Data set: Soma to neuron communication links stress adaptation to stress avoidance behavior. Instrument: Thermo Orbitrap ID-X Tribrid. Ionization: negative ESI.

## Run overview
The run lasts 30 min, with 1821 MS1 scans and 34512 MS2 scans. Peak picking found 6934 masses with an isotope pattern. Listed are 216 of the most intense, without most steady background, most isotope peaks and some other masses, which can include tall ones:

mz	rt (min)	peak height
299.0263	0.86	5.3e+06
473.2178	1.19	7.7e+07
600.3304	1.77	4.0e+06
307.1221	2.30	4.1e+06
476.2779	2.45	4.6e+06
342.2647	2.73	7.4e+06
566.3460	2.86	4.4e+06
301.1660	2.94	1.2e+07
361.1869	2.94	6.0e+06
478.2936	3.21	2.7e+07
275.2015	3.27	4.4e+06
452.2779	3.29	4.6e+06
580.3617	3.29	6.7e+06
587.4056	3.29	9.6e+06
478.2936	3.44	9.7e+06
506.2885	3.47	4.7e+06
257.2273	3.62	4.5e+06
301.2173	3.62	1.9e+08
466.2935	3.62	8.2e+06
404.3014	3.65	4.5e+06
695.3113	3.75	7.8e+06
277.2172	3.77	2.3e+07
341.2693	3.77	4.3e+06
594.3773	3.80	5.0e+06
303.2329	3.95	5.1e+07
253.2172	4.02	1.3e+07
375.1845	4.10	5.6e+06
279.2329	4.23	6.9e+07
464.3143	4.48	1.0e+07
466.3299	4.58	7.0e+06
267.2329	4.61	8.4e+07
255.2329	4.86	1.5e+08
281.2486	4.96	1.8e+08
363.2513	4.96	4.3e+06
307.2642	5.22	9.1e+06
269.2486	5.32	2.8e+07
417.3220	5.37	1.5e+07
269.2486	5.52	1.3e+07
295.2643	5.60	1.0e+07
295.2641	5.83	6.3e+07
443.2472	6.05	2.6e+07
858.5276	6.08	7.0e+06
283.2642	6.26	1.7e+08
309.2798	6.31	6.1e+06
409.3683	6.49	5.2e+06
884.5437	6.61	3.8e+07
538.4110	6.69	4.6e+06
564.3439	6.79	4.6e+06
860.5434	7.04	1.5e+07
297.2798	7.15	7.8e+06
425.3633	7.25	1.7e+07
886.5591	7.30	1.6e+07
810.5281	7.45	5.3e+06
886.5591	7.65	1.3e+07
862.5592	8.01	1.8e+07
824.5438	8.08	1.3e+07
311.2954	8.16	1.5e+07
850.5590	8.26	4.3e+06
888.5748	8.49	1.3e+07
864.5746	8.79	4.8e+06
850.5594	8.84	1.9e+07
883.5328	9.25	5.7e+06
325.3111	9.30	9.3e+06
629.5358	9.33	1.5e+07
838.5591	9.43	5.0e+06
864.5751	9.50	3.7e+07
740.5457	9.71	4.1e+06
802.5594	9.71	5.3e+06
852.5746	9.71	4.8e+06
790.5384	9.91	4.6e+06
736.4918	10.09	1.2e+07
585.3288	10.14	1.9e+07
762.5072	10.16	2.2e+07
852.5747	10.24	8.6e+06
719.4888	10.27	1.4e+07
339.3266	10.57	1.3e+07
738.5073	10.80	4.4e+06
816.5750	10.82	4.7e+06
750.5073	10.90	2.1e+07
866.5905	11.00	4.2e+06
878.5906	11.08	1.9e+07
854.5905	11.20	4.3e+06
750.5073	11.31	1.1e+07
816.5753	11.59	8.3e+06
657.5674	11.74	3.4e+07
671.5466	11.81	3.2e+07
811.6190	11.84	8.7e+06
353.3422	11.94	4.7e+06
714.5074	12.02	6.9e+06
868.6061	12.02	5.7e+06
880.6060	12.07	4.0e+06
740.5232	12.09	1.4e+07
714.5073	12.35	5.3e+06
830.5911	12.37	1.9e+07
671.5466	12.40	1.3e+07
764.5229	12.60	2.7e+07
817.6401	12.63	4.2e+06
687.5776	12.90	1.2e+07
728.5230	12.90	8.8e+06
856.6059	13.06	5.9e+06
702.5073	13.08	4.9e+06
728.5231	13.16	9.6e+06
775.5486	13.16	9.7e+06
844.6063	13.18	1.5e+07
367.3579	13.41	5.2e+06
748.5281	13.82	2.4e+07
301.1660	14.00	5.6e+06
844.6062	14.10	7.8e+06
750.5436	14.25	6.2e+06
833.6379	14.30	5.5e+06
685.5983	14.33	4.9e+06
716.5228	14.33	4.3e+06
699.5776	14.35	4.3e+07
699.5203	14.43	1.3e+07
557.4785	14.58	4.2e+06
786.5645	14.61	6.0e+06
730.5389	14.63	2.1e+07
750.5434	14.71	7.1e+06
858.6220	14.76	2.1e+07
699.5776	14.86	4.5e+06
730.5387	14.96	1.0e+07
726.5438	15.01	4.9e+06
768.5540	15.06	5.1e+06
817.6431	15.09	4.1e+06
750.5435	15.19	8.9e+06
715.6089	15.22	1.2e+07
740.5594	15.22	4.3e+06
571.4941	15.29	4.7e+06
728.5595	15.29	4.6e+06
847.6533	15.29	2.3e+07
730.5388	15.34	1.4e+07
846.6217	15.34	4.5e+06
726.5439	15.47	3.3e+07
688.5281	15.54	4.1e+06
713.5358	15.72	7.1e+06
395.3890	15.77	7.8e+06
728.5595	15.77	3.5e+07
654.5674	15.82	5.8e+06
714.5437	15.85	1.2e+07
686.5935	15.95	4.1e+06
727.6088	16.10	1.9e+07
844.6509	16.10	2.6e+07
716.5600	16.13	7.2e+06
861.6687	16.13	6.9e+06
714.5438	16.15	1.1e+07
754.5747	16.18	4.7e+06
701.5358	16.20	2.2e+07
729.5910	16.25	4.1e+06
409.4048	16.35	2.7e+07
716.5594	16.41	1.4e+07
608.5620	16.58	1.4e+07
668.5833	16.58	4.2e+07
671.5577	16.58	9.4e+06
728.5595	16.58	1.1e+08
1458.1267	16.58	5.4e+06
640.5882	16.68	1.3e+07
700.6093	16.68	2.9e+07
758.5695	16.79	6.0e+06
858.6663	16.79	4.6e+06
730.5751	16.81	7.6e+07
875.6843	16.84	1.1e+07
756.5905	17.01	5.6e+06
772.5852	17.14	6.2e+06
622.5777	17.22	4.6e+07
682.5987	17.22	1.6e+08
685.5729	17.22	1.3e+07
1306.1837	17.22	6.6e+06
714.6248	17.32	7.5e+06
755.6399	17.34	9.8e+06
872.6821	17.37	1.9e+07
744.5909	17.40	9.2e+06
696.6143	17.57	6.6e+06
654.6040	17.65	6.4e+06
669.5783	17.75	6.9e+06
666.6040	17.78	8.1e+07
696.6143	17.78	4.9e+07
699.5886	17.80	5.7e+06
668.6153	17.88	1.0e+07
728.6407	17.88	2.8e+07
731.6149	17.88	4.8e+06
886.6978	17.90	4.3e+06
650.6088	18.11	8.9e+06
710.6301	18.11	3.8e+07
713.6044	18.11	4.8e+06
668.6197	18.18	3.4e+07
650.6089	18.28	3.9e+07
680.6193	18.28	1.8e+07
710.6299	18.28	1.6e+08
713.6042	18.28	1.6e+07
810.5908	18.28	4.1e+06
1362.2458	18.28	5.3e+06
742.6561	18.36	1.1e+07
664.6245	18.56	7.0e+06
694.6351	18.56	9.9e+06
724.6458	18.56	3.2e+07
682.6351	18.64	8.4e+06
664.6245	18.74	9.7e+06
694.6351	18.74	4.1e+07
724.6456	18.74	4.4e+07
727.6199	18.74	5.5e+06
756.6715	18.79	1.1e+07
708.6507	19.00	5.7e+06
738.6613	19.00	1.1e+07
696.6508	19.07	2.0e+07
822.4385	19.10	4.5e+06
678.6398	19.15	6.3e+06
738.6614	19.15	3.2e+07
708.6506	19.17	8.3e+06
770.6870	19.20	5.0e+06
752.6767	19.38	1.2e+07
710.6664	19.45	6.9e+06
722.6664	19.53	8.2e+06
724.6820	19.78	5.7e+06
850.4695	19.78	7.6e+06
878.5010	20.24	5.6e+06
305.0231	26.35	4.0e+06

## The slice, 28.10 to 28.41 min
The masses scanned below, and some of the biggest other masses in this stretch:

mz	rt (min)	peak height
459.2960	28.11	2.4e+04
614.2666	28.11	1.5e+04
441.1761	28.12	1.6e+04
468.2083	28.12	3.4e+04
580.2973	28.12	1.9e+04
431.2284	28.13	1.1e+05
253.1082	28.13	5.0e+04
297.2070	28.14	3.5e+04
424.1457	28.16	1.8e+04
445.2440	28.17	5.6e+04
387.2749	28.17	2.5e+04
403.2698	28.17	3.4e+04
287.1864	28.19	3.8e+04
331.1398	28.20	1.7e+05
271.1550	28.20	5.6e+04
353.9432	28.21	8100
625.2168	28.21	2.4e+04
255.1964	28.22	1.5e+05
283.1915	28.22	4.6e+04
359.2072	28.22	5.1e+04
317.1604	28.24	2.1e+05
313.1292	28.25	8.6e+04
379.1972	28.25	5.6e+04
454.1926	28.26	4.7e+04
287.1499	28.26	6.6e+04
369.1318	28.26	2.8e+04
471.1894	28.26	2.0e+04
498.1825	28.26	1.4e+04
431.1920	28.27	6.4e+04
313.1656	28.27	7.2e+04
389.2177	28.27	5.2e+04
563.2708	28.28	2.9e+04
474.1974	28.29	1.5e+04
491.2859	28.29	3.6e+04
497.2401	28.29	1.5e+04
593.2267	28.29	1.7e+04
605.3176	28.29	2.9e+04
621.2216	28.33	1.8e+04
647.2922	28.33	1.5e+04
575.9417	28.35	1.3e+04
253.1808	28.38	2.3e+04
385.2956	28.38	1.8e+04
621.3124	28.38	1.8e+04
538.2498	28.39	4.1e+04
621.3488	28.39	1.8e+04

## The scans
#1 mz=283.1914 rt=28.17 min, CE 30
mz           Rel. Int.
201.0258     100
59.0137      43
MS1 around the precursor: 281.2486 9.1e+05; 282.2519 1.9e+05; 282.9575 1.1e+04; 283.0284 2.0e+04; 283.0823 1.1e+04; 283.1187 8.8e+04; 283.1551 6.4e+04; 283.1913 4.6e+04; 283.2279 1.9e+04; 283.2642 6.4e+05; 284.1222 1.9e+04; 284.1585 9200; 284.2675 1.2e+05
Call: Tentative composition C16H27O4-. The spectrum may be mixed.

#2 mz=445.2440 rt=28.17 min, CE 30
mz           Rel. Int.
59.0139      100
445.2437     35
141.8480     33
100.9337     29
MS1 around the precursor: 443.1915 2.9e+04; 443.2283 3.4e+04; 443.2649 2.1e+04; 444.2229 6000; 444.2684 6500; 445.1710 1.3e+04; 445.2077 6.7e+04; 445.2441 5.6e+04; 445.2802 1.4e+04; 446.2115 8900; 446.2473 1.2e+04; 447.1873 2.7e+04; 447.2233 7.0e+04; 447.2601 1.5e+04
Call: Tentative composition C22H37O9-. This scan alone may not settle the call. The spectrum may be mixed.
Fragment ions:
- 445.2437: precursor
- 59.0139: C2H3O2-

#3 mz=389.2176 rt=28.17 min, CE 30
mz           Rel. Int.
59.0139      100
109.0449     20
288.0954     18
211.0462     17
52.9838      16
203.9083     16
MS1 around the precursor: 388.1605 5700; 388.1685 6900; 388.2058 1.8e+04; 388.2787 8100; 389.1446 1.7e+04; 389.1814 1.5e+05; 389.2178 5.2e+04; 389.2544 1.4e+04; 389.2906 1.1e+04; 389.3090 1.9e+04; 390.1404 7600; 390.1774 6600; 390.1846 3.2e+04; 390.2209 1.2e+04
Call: Tentative composition C19H33O8-. The spectrum may be mixed.
Fragment ions:
- 211.0462: C6H11O8-
- 59.0139: C2H3O2-

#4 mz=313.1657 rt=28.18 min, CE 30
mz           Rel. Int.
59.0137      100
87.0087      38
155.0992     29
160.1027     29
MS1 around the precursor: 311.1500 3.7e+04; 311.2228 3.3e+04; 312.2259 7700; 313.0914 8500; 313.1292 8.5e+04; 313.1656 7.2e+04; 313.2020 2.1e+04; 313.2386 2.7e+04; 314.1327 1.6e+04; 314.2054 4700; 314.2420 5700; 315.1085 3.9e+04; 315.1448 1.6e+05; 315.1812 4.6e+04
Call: Tentative composition C16H25O6-. The spectrum may be mixed.
Fragment ions:
- 87.0087: C3H3O3-
- 59.0137: C2H3O2-

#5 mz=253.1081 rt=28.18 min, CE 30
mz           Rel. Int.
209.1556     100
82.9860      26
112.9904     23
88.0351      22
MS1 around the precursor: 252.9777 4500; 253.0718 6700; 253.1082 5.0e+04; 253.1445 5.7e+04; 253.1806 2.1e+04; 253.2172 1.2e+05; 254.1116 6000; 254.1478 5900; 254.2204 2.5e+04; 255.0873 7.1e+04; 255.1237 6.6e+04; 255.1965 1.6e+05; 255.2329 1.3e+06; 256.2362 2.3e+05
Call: Tentative composition C13H17O5-. Another ion of the same compound would help confirm this. The spectrum may be mixed.

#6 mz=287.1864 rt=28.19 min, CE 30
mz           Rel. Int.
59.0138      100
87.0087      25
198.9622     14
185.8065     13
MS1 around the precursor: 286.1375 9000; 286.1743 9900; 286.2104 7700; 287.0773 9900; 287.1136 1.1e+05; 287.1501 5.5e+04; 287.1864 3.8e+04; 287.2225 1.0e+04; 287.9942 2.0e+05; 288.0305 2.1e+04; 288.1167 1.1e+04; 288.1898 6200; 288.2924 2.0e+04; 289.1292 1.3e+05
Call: Likely formula C15H28O5 ([M-H]-, ion C15H27O5-). The spectrum may be mixed.
Fragment ions:
- 87.0087: C3H3O3-
- 59.0138: C2H3O2-

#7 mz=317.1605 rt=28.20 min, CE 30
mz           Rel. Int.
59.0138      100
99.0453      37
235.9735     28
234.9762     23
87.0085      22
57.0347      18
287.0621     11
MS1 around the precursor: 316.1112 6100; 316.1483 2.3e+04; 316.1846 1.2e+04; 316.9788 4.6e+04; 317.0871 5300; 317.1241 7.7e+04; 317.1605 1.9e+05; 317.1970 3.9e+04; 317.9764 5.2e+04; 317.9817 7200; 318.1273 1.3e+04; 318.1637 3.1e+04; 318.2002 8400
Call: Tentative composition C15H25O7-.
Fragment ions:
- 99.0453: C5H7O2-
- 87.0085: C3H3O3-
- 59.0138: C2H3O2-
- 57.0347: C3H5O-

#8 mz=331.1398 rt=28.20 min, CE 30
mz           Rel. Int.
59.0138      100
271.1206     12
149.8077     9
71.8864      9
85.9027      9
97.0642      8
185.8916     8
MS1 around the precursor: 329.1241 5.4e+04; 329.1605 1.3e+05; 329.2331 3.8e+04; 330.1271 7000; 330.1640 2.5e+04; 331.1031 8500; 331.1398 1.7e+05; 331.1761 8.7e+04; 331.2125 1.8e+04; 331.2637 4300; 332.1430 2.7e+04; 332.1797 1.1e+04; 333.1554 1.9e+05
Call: The ion is C15H23O8-. This scan alone may not settle the call.
Fragment ions:
- 59.0138: C2H3O2-

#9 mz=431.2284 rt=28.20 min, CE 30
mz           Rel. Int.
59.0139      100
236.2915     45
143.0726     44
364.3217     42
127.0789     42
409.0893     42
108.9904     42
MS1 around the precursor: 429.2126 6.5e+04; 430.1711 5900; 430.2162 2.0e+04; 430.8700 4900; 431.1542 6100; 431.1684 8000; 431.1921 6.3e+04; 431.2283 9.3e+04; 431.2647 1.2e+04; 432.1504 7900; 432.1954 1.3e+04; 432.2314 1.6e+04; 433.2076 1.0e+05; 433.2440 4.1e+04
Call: Tentative composition C21H35O9-. This scan alone may not settle the call. Much of the strong signal is not assigned to this ion. The spectrum may be mixed.

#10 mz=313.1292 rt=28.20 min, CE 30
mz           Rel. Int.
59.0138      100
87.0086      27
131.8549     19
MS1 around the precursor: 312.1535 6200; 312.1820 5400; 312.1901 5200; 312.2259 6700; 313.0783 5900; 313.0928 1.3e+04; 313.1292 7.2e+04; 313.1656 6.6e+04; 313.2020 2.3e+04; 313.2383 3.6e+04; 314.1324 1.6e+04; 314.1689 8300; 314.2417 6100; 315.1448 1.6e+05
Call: Tentative composition C15H21O7-. The spectrum may be mixed.
Fragment ions:
- 87.0086: C3H3O3-
- 59.0138: C2H3O2-

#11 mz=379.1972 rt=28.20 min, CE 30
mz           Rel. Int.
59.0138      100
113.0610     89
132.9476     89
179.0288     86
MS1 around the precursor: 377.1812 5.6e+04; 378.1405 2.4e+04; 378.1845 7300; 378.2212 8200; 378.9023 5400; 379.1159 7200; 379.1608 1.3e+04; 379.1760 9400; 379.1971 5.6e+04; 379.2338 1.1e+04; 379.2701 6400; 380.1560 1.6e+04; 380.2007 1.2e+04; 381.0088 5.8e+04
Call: Tentative composition C17H31O9-. This scan alone may not settle the call.
Fragment ions:
- 113.0610: C6H9O2-
- 59.0138: C2H3O2-

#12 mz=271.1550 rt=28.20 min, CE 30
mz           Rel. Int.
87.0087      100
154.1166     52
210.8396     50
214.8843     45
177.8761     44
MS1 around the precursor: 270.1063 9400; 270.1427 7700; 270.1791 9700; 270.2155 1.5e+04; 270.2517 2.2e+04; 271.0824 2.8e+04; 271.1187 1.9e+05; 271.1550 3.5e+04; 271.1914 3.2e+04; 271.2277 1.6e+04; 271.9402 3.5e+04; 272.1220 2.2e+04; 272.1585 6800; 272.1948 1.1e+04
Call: Tentative composition C14H23O5-. This scan alone may not settle the call. The spectrum may be mixed.

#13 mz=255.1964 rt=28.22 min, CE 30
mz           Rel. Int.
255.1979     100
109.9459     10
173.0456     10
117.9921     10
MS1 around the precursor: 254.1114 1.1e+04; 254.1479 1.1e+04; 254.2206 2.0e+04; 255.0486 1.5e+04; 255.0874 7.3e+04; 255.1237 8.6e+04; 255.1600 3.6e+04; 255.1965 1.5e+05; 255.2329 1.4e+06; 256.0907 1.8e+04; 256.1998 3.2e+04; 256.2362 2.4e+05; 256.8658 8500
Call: The ion is C15H27O3-. This scan alone may not settle the call. The spectrum may be mixed.

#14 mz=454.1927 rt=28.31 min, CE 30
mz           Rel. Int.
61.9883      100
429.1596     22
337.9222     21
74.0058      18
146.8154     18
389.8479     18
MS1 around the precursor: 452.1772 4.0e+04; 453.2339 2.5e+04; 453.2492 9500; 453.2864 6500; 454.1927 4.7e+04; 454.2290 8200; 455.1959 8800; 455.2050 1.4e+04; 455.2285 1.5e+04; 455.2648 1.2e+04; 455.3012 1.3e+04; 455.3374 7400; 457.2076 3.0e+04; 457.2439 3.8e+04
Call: Tentative formulas, best first: C18H32NO12-, score 0.21.

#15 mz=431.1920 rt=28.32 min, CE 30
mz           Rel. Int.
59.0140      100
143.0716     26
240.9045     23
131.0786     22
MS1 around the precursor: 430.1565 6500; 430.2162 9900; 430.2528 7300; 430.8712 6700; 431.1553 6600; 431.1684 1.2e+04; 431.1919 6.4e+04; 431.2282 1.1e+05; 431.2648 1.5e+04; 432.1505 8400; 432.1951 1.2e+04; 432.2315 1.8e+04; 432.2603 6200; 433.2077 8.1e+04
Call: Tentative composition C20H31O10-. The spectrum may be mixed.
Fragment ions:
- 143.0716: C7H11O3-
- 59.0140: C2H3O2-

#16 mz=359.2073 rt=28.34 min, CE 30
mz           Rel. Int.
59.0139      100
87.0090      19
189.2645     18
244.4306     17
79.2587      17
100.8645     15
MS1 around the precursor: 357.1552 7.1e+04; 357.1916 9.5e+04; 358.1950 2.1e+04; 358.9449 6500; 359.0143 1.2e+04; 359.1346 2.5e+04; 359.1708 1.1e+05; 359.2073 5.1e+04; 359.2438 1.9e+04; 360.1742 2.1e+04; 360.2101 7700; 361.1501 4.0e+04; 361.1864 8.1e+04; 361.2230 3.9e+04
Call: Tentative composition C18H31O7-. The spectrum may be mixed.
Fragment ions:
- 87.0090: C3H3O3-
- 59.0139: C2H3O2-

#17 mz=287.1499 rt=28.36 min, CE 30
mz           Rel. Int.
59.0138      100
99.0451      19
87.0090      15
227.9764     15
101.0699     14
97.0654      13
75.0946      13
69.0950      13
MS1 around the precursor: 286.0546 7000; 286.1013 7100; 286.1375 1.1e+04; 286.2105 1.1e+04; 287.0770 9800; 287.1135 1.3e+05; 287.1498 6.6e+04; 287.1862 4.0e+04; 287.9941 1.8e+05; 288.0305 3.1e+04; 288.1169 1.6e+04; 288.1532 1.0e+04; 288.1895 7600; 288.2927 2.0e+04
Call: Tentative composition C14H23O6-. The spectrum may be mixed.
Fragment ions:
- 99.0451: C5H7O2-
- 97.0654: C6H9O-
- 87.0090: C3H3O3-
- 59.0138: C2H3O2-

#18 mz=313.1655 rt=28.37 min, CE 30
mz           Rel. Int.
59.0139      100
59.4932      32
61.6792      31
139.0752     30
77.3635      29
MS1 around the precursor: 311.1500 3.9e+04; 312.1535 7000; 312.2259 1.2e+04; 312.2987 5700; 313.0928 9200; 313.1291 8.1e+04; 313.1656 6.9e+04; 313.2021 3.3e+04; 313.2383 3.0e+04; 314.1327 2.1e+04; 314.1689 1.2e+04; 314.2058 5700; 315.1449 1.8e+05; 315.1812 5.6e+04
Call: The ion is C16H25O6-. The spectrum may be mixed.

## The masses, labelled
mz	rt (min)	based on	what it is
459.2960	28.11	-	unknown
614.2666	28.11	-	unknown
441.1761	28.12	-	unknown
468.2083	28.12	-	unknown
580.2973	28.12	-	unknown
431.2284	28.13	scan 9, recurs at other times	tentatively C21H35O9- (the spectrum may be mixed) (perhaps background, or a peak's tail)
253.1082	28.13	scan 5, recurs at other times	tentatively C13H17O5- (the spectrum may be mixed) (perhaps background, or a peak's tail)
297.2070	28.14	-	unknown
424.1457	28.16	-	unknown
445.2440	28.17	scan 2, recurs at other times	tentatively C22H37O9- (the spectrum may be mixed) (perhaps background, or a peak's tail)
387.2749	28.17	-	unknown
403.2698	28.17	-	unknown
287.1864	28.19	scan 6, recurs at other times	probably C15H28O5 [M-H]- (the spectrum may be mixed) (perhaps background, or a peak's tail)
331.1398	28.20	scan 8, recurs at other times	probably C15H23O8- (perhaps background, or a peak's tail)
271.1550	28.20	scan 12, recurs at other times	tentatively C14H23O5- (the spectrum may be mixed) (perhaps background, or a peak's tail)
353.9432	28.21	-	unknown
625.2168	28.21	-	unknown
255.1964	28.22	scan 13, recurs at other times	probably C15H27O3- (the spectrum may be mixed) (perhaps background, or a peak's tail)
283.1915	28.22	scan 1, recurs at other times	tentatively C16H27O4- (the spectrum may be mixed) (perhaps background, or a peak's tail)
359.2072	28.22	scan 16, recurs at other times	tentatively C18H31O7- (the spectrum may be mixed) (perhaps background, or a peak's tail)
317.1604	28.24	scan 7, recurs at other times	tentatively C15H25O7- (perhaps background, or a peak's tail)
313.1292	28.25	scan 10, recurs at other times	tentatively C15H21O7- (the spectrum may be mixed) (perhaps background, or a peak's tail)
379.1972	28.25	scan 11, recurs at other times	tentatively C17H31O9- (perhaps background, or a peak's tail)
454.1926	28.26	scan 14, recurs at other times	unknown (perhaps background, or a peak's tail)
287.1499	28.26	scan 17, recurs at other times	tentatively C14H23O6- (the spectrum may be mixed) (perhaps background, or a peak's tail)
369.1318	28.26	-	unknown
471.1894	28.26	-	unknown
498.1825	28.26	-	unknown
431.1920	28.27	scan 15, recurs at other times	tentatively C20H31O10- (the spectrum may be mixed) (perhaps background, or a peak's tail)
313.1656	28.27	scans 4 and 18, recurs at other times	tentatively C16H25O6- (the spectrum may be mixed) (perhaps background, or a peak's tail)
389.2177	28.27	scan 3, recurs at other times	tentatively C19H33O8- (the spectrum may be mixed) (perhaps background, or a peak's tail)
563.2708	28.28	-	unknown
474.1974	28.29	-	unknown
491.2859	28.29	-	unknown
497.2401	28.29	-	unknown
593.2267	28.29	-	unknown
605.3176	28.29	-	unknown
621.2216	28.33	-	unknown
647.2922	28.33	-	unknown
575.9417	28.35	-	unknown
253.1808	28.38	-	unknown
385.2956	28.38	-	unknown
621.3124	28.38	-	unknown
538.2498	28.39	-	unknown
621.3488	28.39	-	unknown